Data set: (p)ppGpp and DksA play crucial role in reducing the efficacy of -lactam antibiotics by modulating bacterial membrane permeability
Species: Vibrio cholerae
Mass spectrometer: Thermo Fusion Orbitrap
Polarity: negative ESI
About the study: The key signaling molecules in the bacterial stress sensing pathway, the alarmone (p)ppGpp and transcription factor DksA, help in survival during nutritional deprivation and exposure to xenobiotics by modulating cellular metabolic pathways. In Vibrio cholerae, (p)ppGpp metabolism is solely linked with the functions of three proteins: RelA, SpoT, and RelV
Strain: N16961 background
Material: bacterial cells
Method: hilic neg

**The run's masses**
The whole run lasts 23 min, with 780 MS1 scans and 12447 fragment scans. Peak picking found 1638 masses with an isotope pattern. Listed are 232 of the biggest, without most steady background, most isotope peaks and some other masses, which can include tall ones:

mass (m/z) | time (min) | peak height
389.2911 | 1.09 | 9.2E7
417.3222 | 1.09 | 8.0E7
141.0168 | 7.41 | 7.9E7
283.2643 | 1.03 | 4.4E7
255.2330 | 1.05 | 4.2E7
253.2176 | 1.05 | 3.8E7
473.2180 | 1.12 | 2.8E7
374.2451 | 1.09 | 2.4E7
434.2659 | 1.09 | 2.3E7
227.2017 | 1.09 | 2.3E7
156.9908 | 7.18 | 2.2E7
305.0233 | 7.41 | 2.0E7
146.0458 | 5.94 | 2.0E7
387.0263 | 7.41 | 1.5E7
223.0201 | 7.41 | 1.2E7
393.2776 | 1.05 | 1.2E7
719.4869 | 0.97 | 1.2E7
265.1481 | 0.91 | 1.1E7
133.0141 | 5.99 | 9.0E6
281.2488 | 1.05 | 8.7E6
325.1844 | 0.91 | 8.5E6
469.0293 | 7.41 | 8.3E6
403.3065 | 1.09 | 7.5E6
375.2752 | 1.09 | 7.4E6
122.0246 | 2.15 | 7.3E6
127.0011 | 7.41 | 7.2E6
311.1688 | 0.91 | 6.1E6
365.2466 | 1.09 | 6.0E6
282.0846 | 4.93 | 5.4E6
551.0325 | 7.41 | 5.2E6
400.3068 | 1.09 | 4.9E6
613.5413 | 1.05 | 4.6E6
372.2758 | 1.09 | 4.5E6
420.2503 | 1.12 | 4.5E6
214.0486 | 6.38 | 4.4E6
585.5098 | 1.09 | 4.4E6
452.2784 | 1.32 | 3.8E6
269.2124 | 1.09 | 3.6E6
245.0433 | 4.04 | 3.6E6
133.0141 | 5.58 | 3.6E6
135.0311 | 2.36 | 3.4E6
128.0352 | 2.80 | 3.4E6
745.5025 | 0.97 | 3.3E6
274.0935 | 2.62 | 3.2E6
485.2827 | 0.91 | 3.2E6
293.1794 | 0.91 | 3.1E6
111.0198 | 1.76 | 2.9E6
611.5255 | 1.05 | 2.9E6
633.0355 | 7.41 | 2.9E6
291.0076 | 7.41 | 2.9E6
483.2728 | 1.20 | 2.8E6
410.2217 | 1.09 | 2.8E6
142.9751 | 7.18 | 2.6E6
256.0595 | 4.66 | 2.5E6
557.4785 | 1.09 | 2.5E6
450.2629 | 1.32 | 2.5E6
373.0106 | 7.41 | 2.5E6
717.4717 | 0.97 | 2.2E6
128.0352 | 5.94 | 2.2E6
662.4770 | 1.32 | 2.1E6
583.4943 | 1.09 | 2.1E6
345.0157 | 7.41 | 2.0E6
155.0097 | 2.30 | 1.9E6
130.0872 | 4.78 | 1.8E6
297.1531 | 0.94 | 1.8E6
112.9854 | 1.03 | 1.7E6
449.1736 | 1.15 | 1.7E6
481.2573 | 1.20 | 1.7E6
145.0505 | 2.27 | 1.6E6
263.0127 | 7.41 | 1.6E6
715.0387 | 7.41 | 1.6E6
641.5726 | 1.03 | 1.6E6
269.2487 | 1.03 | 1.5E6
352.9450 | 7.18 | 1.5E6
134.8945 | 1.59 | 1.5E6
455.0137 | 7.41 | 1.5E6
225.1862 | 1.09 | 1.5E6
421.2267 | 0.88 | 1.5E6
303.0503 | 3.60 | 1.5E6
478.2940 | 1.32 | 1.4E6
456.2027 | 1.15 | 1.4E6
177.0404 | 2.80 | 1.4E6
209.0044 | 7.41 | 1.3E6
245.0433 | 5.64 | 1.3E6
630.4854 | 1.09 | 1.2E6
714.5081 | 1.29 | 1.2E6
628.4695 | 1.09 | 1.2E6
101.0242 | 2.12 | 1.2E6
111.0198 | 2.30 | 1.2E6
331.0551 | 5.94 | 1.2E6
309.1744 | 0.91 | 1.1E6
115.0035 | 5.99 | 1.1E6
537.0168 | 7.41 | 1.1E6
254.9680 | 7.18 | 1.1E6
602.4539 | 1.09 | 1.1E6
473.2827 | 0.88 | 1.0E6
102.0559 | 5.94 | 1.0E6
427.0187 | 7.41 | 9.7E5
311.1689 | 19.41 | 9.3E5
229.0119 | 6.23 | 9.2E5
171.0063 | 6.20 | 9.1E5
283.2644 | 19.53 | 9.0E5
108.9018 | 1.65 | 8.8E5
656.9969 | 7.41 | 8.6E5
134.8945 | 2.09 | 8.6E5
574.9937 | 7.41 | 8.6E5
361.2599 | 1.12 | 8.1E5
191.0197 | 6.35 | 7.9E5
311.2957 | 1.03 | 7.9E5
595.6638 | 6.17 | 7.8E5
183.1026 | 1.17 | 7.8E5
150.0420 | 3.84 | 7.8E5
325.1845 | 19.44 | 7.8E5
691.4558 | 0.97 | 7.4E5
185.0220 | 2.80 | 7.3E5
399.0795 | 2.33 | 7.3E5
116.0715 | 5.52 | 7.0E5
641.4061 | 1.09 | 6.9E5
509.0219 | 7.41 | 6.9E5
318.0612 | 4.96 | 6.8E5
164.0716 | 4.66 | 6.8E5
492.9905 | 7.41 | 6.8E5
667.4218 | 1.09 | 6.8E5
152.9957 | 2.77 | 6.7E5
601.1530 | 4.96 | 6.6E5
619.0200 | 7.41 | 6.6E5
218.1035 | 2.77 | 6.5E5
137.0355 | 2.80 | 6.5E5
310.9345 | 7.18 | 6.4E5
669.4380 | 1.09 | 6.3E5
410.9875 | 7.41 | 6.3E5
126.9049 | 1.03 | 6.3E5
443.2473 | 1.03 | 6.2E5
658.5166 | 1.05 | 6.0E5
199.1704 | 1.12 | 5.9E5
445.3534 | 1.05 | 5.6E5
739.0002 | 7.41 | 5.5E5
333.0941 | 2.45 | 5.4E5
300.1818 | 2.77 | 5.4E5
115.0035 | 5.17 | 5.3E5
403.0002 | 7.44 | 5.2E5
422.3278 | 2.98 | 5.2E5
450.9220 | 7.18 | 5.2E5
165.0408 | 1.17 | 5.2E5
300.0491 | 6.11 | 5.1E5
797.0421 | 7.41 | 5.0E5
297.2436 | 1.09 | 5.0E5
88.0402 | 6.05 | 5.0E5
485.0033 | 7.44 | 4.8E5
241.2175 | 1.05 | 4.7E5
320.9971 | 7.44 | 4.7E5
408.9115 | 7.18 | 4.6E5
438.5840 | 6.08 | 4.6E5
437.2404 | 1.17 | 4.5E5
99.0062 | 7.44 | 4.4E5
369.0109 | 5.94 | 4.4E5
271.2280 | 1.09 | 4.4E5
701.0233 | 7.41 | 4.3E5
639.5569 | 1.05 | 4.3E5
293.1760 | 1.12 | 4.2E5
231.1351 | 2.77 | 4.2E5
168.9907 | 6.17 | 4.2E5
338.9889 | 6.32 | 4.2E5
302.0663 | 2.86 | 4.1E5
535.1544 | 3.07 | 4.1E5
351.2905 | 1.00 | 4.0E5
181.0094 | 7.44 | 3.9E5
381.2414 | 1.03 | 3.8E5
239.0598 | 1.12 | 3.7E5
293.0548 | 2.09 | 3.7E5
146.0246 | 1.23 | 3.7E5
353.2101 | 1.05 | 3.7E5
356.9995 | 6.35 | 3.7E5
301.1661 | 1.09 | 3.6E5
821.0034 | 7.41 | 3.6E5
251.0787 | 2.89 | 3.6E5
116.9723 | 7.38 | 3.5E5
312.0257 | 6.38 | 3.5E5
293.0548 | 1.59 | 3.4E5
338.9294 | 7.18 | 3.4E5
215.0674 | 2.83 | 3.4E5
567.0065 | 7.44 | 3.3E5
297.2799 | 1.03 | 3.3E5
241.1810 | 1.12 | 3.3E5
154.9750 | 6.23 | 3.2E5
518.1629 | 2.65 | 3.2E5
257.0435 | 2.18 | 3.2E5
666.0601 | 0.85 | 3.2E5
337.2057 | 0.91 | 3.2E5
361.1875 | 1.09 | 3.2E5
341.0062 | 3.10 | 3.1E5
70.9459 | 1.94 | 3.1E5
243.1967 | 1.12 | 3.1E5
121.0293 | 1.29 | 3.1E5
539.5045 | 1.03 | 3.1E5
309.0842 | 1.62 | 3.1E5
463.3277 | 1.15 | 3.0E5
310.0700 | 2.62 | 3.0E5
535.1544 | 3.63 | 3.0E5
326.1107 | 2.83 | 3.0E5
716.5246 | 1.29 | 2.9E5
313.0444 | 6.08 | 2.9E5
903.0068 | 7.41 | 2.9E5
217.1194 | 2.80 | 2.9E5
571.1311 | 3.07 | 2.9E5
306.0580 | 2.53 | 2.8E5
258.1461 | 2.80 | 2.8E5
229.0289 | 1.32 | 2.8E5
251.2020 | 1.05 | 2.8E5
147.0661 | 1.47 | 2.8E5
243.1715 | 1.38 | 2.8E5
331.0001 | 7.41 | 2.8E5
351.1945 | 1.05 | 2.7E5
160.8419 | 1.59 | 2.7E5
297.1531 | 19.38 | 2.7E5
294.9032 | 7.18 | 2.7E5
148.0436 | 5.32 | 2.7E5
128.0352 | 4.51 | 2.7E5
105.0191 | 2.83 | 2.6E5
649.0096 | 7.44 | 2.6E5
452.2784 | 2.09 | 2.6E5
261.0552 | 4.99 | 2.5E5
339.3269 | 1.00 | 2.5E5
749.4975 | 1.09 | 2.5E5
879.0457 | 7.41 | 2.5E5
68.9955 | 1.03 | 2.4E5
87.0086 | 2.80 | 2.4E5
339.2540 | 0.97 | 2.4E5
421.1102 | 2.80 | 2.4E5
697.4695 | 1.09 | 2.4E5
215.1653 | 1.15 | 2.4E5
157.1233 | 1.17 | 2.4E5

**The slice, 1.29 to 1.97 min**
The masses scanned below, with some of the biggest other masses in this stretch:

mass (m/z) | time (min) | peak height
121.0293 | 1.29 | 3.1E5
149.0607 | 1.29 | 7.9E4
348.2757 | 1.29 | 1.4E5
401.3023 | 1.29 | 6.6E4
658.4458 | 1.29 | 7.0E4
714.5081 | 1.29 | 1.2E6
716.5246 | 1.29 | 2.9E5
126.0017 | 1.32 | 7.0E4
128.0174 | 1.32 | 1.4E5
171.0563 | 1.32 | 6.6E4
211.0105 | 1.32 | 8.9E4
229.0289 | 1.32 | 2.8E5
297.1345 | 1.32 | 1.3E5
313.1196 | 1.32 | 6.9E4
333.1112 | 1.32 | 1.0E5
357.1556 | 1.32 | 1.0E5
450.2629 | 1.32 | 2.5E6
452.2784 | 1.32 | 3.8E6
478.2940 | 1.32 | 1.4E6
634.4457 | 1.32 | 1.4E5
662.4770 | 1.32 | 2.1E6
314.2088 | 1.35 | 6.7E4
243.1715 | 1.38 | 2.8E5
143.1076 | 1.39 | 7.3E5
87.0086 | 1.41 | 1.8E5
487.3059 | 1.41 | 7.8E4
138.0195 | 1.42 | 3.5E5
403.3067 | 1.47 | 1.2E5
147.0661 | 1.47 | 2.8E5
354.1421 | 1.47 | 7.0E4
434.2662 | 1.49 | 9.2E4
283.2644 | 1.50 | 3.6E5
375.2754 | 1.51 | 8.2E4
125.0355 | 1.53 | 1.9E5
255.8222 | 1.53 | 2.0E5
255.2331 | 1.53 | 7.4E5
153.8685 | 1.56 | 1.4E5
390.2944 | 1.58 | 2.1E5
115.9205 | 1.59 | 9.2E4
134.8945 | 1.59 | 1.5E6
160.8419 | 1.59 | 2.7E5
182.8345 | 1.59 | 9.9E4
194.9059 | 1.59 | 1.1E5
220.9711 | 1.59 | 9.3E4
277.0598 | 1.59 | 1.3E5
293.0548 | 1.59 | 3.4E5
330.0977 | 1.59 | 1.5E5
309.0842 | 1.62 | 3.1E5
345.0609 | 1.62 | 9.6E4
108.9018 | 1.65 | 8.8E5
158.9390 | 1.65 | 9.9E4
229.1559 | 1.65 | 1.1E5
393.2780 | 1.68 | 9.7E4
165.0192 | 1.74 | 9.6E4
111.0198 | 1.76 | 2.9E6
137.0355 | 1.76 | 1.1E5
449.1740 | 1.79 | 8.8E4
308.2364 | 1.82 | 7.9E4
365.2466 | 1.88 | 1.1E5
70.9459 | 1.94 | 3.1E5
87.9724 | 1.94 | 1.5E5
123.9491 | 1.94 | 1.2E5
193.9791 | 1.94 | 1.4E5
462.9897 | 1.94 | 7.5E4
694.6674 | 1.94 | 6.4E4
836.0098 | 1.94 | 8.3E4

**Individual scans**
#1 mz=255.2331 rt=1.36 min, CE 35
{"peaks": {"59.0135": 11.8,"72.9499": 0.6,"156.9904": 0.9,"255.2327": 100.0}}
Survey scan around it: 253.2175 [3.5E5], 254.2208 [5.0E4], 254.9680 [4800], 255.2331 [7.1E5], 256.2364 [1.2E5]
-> Ion formula C16H31O2-; adduct and structure open. May be an in-source fragment. Estimated probability 0.98.
Assigned peaks:
- 59.0135 = C2H3O2-
- 255.2327 = C16H31O2- precursor

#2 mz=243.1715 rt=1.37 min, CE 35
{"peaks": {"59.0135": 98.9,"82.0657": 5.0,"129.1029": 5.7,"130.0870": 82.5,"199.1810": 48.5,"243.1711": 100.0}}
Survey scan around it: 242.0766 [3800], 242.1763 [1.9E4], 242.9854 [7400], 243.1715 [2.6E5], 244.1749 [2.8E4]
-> Ion formula C12H23N2O3-; adduct and structure open. Estimated probability 0.95.
Assigned peaks:
- 59.0135 = C2H3O2-
- 82.0657 = C5H8N-
- 129.1029 = C6H13N2O-
- 130.0870 = C6H12NO2-
- 199.1810 = C11H23N2O-
- 243.1711 = C12H23N2O3- precursor

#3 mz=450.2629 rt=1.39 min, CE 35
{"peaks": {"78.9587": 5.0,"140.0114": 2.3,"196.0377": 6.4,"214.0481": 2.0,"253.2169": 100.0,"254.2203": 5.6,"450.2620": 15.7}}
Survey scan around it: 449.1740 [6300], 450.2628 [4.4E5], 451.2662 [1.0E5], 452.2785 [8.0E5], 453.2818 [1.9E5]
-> Level 3: LPE 16:1 | C21H42NO7P | [M-H]-.
Assigned peaks:
- 78.9587 = O3P-
- 196.0377 = C5H11NO5P-
- 253.2169 = C16H29O2-
- 450.2620 = C21H41NO7P- precursor

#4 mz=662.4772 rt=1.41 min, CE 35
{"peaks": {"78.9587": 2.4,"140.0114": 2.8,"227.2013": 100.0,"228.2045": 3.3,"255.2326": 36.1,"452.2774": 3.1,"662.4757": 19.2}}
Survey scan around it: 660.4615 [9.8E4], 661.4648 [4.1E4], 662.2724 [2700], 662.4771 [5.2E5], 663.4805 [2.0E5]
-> Level 3: PE 14:0_16:0 | C35H70NO8P | [M-H]-.
Assigned peaks:
- 227.2013 = C14H27O2-
- 255.2326 = C16H31O2-
- 662.4757 = C35H69NO8P- precursor

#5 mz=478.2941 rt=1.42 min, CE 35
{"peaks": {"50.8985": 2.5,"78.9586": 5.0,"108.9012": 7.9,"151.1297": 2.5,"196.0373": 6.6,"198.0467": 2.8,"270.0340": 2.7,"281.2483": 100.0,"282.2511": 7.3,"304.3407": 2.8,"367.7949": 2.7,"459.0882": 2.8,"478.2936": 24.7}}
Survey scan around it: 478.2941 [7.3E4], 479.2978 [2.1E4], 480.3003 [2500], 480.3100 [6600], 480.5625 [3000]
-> Level 3: LPE 18:1 | C23H46NO7P | [M-H]-.
Assigned peaks:
- 78.9586 = O3P-
- 196.0373 = C5H11NO5P-
- 281.2483 = C18H33O2-
- 478.2936 = C23H45NO7P- precursor

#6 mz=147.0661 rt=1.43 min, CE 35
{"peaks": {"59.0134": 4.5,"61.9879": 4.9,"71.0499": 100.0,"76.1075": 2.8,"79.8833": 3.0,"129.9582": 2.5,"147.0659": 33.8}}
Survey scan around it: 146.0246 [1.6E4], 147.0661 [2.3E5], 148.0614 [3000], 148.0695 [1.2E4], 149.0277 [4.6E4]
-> Ion formula C6H11O4-; adduct and structure open. Estimated probability 0.99.
Assigned peaks:
- 59.0134 = C2H3O2-
- 71.0499 = C4H7O-
- 147.0659 = C6H11O4- precursor

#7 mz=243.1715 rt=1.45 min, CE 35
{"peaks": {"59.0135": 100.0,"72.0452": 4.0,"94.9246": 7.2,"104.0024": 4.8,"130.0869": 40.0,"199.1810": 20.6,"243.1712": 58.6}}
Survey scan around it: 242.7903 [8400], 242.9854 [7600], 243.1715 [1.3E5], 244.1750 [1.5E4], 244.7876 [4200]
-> Likely formula C12H24N2O3 ([M-H]-, ion C12H23N2O3-). Estimated probability 0.70.
Assigned peaks:
- 59.0135 = C2H3O2-
- 72.0452 = C3H6NO-
- 130.0869 = C6H12NO2-
- 199.1810 = C11H23N2O-
- 243.1712 = C12H23N2O3- precursor

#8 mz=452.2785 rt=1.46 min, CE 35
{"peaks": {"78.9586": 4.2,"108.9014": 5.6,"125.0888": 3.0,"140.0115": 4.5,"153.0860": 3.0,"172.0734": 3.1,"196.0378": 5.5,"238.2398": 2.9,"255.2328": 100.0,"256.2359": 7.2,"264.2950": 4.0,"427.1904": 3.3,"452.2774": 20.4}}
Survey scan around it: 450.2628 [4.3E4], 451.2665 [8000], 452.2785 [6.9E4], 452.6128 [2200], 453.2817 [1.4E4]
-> Level 3: LPE 16:0 | C21H44NO7P | [M-H]-. Branching and the place of the chain on the backbone are not determined.
Assigned peaks:
- 78.9586 = O3P-
- 140.0115 = C2H7NO4P-
- 196.0378 = C5H11NO5P-
- 255.2328 = C16H31O2-
- 452.2774 = C21H43NO7P- precursor

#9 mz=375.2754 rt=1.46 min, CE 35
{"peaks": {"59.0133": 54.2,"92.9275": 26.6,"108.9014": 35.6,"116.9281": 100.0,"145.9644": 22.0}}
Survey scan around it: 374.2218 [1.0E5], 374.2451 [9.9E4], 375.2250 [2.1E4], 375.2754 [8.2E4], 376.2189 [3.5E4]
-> Ion formula C20H39O6-; adduct and structure open.

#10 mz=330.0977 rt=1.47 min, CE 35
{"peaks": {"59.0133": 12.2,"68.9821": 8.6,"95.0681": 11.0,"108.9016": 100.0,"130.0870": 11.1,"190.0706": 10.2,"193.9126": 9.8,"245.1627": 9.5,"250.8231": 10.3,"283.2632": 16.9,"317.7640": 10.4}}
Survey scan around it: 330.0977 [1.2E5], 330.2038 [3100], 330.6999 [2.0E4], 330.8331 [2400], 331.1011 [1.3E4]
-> Unassigned.

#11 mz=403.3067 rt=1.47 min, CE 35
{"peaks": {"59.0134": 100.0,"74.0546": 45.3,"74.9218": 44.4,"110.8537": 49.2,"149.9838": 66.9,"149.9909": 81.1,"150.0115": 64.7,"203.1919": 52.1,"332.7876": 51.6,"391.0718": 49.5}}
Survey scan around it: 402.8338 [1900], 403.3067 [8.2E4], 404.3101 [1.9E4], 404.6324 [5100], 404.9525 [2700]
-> Best ion formula, uncertain: C22H43O6-. A better scan would help confirm this. Some main peaks are unassigned, so the spectrum may be mixed.

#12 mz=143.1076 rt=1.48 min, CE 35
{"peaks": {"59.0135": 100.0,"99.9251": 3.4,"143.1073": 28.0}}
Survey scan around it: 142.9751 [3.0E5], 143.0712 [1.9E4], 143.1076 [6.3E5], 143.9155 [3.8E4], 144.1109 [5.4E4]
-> Likely formula C8H16O2 ([M-H]-, ion C8H15O2-). Estimated probability 0.75.
Assigned peaks:
- 59.0135 = C2H3O2-
- 143.1073 = C8H15O2- precursor
Candidates for C8H16O2 [M-H]-, with the chance of each:
- octanoate, CCCCCCCC(=O)O (0.07)
- Hexyl acetate, CCCCCCOC(C)=O (0.06)
- oct-4-ene-1,2-diol, CCCC=CCC(O)CO (0.04)
- 3,3-dimethylhexanoic acid, CCCC(C)(C)CC(=O)O (0.03)
- 3,5-dimethylhexanoic acid, CC(C)CC(C)CC(=O)O (0.03)
- none of these (0.77)

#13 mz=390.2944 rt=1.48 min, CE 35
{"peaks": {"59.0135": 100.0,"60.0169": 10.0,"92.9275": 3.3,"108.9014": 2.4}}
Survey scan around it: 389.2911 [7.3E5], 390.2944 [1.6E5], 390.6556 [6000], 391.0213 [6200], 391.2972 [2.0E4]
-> Ion formula C21H41O6-; adduct and structure open. The selected precursor is its M+1 isotope peak. Estimated probability 0.95.

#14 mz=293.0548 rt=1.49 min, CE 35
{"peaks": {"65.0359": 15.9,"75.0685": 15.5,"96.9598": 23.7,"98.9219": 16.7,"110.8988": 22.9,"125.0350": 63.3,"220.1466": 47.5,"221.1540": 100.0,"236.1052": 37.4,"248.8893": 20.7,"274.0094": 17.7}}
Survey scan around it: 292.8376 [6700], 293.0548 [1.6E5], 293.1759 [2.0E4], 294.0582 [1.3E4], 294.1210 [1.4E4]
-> Best ion formula, uncertain: C10H14ClN2O6-. A better scan would help confirm this. Some main peaks are unassigned, so the spectrum may be mixed.

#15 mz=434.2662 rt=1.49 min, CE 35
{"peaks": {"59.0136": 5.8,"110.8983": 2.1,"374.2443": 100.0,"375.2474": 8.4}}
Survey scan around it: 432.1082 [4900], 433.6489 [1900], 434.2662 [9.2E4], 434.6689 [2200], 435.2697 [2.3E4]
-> Likely formula C21H33N3O3 ([M+CH3COO]-, ion C23H36N3O5-). Estimated probability 0.78. Class: Benzene and substituted derivatives.
Assigned peaks:
- 59.0136 = C2H3O2-
- 374.2443 = C21H32N3O3-
Candidates for C21H33N3O3 [M+CH3COO]-, with the chance of each:
- CC(C)(C)C(=O)Nc1cc(NC(=O)C(C)(C)C)cc(NC(=O)C(C)(C)C)c1 (0.31)
- N-[3,5-bis(3-methylbutanoylamino)phenyl]-3-methylbutanamide, CC(C)CC(=O)Nc1cc(NC(=O)CC(C)C)cc(NC(=O)CC(C)C)c1 (0.04)
- none of these (0.65)

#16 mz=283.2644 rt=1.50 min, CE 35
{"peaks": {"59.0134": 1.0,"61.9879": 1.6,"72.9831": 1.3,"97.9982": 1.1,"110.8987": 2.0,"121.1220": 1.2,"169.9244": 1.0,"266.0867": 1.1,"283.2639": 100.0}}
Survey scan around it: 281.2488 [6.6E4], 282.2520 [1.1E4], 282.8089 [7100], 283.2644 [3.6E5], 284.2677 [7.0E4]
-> Best ion formula, uncertain: C18H35O2-.

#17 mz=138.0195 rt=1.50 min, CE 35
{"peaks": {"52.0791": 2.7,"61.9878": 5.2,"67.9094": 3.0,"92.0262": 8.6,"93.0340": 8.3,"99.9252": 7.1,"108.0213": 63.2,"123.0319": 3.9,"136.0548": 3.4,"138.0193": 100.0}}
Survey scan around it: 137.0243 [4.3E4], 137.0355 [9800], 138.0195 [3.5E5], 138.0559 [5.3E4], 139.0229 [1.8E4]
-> Likely formula C6H5NO3 ([M-H]-, ion C6H4NO3-).

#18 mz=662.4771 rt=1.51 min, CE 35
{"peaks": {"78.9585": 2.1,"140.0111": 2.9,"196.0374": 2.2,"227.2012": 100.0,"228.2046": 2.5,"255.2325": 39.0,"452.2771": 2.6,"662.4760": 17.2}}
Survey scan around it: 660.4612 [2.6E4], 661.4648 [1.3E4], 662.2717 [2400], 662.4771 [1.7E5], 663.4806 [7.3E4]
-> PE 14:0_16:0, C35H70NO8P, [M-H]-; phosphatidylethanolamine by its class-specific fragments.
Assigned peaks:
- 227.2012 = C14H27O2-
- 255.2325 = C16H31O2-
- 662.4760 = C35H69NO8P- precursor

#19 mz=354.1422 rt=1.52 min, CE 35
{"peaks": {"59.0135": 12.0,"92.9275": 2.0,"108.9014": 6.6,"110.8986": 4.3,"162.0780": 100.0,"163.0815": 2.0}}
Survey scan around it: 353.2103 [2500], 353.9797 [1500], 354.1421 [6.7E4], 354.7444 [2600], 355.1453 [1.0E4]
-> Not annotated.

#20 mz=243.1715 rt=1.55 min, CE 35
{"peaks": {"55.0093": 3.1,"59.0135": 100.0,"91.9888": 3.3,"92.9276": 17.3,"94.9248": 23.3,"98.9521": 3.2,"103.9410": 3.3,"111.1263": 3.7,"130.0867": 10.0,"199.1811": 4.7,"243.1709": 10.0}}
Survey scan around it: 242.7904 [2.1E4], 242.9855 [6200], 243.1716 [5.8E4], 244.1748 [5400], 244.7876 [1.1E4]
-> Ion formula C12H23N2O3-; adduct and structure open. This ion alone may not settle the call. Estimated probability 0.95.
Assigned peaks:
- 59.0135 = C2H3O2-
- 130.0867 = C6H12NO2-
- 199.1811 = C11H23N2O-
- 243.1709 = C12H23N2O3- precursor

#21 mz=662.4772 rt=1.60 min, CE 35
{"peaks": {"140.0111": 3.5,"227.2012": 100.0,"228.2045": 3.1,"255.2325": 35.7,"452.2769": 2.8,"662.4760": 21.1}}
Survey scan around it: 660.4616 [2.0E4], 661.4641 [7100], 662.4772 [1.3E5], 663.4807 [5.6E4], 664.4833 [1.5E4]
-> PE 14:0_16:0, C35H70NO8P, [M-H]-; phosphatidylethanolamine by its class-specific fragments. The spectrum gives chain length, not branching or attachment site.
Assigned peaks:
- 227.2012 = C14H27O2-
- 255.2325 = C16H31O2-
- 662.4760 = C35H69NO8P- precursor

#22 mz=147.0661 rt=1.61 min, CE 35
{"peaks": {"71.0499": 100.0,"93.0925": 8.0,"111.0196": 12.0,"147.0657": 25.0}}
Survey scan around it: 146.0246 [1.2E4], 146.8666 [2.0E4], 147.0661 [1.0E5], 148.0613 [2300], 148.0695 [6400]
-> Ion formula C6H11O4-; adduct and structure open. Estimated probability 1.00.
Assigned peaks:
- 71.0499 = C4H7O-
- 147.0657 = C6H11O4- precursor

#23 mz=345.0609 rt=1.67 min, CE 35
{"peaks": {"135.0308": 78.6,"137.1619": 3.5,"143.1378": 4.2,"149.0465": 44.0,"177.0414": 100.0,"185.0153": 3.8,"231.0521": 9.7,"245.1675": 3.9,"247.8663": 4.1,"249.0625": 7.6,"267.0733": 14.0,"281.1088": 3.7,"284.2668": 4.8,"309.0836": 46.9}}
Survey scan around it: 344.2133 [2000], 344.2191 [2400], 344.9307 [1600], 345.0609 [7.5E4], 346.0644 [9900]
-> Likely formula C12H14N4O6 ([M+Cl]-, ion C12H14ClN4O6-). Estimated probability 0.98.
Assigned peaks:
- 135.0308 = C5H3N4O-
- 149.0465 = C6H5N4O-
- 177.0414 = C7H5N4O2-
- 231.0521 = C10H7N4O3-
- 249.0625 = C10H9N4O4-
- 267.0733 = C10H11N4O5-
- 309.0836 = C12H13N4O6-
Candidates for C12H14N4O6 [M+Cl]-, with the chance of each:
- CC(=O)OCC1OC(n2cnc3c(=O)[nH]cnc32)C(O)C1O (0.10)
- none of these (0.90)

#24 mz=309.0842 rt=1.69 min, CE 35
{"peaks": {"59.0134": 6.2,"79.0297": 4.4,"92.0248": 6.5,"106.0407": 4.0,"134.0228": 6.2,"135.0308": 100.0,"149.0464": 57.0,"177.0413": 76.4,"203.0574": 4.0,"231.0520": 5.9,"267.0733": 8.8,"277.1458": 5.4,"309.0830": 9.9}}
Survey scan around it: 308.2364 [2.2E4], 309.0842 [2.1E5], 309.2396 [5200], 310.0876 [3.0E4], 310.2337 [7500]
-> Appears at about the same time as scan 23, and the two masses fit one molecule, C12H14N4O6, as [M+Cl]- there and [M-H]- here. The ion is then C12H13N4O6-.
Assigned peaks:
- 59.0134 = C2H3O2-
- 79.0297 = C4H3N2-
- 92.0248 = C4H2N3-
- 135.0308 = C5H3N4O-
- 149.0464 = C6H5N4O-
- 177.0413 = C7H5N4O2-
- 203.0574 = C9H7N4O2-
- 231.0520 = C10H7N4O3-
- 267.0733 = C10H11N4O5-
- 309.0830 = C12H13N4O6- precursor

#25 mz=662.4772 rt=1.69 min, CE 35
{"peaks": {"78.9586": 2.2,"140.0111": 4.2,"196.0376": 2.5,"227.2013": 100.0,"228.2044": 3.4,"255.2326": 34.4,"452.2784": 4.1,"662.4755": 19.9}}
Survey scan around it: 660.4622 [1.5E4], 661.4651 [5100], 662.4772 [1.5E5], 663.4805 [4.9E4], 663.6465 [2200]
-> Lipid: PE 14:0_16:0 (C35H70NO8P, [M-H]-). Branching and the place of the chain on the backbone are not determined.
Assigned peaks:
- 140.0111 = C2H7NO4P-
- 227.2013 = C14H27O2-
- 255.2326 = C16H31O2-
- 662.4755 = C35H69NO8P- precursor

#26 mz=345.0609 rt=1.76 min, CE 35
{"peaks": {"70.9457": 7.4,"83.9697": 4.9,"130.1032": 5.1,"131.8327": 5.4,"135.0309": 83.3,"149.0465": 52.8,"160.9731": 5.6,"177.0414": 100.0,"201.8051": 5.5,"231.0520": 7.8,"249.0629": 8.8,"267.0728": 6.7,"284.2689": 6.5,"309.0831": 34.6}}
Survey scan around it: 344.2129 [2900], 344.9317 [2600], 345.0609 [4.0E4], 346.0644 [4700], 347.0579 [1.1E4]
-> Likely formula C12H14N4O6 ([M+Cl]-, ion C12H14ClN4O6-). Estimated probability 0.97.
Assigned peaks:
- 135.0309 = C5H3N4O-
- 149.0465 = C6H5N4O-
- 177.0414 = C7H5N4O2-
- 231.0520 = C10H7N4O3-
- 249.0629 = C10H9N4O4-
- 267.0728 = C10H11N4O5-
- 309.0831 = C12H13N4O6-
Candidates for C12H14N4O6 [M+Cl]-, with the chance of each:
- CC(=O)OCC1OC(n2cnc3c(=O)[nH]cnc32)C(O)C1O (0.10)
- none of these (0.90)

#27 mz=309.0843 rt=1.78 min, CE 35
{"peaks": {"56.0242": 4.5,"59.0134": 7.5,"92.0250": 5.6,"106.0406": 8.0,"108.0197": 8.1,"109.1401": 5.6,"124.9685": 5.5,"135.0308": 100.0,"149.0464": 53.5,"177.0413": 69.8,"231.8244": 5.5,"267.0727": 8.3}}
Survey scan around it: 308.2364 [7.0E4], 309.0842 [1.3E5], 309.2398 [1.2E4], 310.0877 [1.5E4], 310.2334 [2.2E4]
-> Appears at about the same time as scan 23, and together they fit one molecule, C12H14N4O6, as [M+Cl]- there and [M-H]- here. The ion is then C12H13N4O6-.
Assigned peaks:
- 59.0134 = C2H3O2-
- 92.0250 = C4H2N3-
- 106.0406 = C5H4N3-
- 108.0197 = C4H2N3O-
- 135.0308 = C5H3N4O-
- 149.0464 = C6H5N4O-
- 177.0413 = C7H5N4O2-
- 267.0727 = C10H11N4O5-

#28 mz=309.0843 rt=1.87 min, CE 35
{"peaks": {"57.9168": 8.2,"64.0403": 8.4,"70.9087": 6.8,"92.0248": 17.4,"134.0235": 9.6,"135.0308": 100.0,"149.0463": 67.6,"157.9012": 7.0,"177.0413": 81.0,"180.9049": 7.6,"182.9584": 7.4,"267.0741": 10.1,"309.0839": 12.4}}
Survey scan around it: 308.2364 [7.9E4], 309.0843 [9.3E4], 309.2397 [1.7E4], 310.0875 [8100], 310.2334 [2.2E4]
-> This mass peaks at the same time as that of scan 23, and the two masses fit one molecule, C12H14N4O6, as [M+Cl]- there and [M-H]- here. The ion is then C12H13N4O6-.
Assigned peaks:
- 64.0403 = CH6NO2-
- 92.0248 = C4H2N3-
- 134.0235 = C7H4NO2-
- 135.0308 = C5H3N4O-
- 149.0463 = C6H5N4O-
- 177.0413 = C7H5N4O2-
- 309.0839 = C12H13N4O6- precursor
Candidates for C12H14N4O6 [M-H]-, with the chance of each:
- CC(=O)OCC1OC(n2cnc3c(=O)[nH]cnc32)C(O)C1O (0.22)
- none of these (0.78)

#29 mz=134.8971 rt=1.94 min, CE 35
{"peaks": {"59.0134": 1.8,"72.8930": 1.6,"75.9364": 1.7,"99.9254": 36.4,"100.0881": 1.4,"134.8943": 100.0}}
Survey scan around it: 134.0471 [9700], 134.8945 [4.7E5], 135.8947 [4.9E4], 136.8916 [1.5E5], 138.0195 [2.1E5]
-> Reads as inorganic or metal-containing ion. Estimated probability 0.65.

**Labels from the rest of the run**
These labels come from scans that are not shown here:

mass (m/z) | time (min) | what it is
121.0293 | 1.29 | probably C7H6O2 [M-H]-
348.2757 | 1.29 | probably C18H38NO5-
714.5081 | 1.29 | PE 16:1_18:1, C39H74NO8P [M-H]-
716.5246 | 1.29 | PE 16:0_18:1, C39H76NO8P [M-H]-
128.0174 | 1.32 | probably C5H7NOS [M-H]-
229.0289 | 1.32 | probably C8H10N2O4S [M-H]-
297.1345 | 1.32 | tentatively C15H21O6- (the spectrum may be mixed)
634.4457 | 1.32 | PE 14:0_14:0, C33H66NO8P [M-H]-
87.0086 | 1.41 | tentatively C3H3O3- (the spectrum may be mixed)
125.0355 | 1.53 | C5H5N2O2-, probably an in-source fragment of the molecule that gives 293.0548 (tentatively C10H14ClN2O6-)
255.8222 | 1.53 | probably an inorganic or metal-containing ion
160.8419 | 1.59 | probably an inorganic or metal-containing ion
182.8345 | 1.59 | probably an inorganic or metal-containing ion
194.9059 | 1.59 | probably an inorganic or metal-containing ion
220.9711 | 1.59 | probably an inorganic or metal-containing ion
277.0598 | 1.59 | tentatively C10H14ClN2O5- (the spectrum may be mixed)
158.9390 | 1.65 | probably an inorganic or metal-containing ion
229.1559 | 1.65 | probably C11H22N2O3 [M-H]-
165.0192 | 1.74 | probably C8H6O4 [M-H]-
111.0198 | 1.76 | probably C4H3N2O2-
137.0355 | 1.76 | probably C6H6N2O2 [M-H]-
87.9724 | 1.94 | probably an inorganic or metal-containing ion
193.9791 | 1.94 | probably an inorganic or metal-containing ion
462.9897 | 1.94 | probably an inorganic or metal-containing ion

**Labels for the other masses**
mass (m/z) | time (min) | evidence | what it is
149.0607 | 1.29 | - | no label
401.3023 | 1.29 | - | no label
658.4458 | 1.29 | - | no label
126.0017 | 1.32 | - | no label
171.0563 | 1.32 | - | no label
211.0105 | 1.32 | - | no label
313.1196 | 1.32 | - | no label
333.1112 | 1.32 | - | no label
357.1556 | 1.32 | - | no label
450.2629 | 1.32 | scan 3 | LPE 16:1, C21H42NO7P [M-H]-
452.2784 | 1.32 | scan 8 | LPE 16:0, C21H44NO7P [M-H]-
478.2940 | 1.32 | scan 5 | LPE 18:1, C23H46NO7P [M-H]-
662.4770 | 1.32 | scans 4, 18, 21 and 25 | PE 14:0_16:0, C35H70NO8P [M-H]-
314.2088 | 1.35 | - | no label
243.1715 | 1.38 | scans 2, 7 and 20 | probably C12H24N2O3 [M-H]-
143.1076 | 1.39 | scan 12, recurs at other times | probably C8H16O2 [M-H]- (perhaps background, or a peak's tail)
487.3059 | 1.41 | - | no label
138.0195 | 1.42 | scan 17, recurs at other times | probably C6H5NO3 [M-H]- (perhaps background, or a peak's tail)
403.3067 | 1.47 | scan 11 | tentatively C22H43O6- (the spectrum may be mixed)
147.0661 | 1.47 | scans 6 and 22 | C6H11O4-
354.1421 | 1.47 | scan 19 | no label
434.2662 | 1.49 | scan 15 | probably C21H33N3O3 [M+CH3COO]-
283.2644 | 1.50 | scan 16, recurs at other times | tentatively C18H35O2- (perhaps background, or a peak's tail)
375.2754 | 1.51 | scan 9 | probably C20H39O6-
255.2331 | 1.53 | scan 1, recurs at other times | C16H31O2- (perhaps background, or a peak's tail)
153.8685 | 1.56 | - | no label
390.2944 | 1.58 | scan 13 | perhaps an isotope peak of C21H41O6-
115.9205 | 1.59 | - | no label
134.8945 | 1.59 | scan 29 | probably an inorganic or metal-containing ion
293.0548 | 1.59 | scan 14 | tentatively C10H14ClN2O6- (the spectrum may be mixed)
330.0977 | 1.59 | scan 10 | no label
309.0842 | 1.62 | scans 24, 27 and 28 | probably C12H14N4O6 [M-H]-
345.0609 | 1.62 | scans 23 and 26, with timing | probably [M+Cl]- of the molecule that gives 309.0842 (C12H14N4O6)
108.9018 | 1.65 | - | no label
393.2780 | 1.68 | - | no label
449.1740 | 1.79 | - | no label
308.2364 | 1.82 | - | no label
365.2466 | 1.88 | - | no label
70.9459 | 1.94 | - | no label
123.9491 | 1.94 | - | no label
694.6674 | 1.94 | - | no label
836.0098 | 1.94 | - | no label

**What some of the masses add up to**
- At 1.62 min, 2 masses probably come from one molecule, C12H14N4O6: 309.0842 [M-H]- and 345.0609 [M+Cl]-.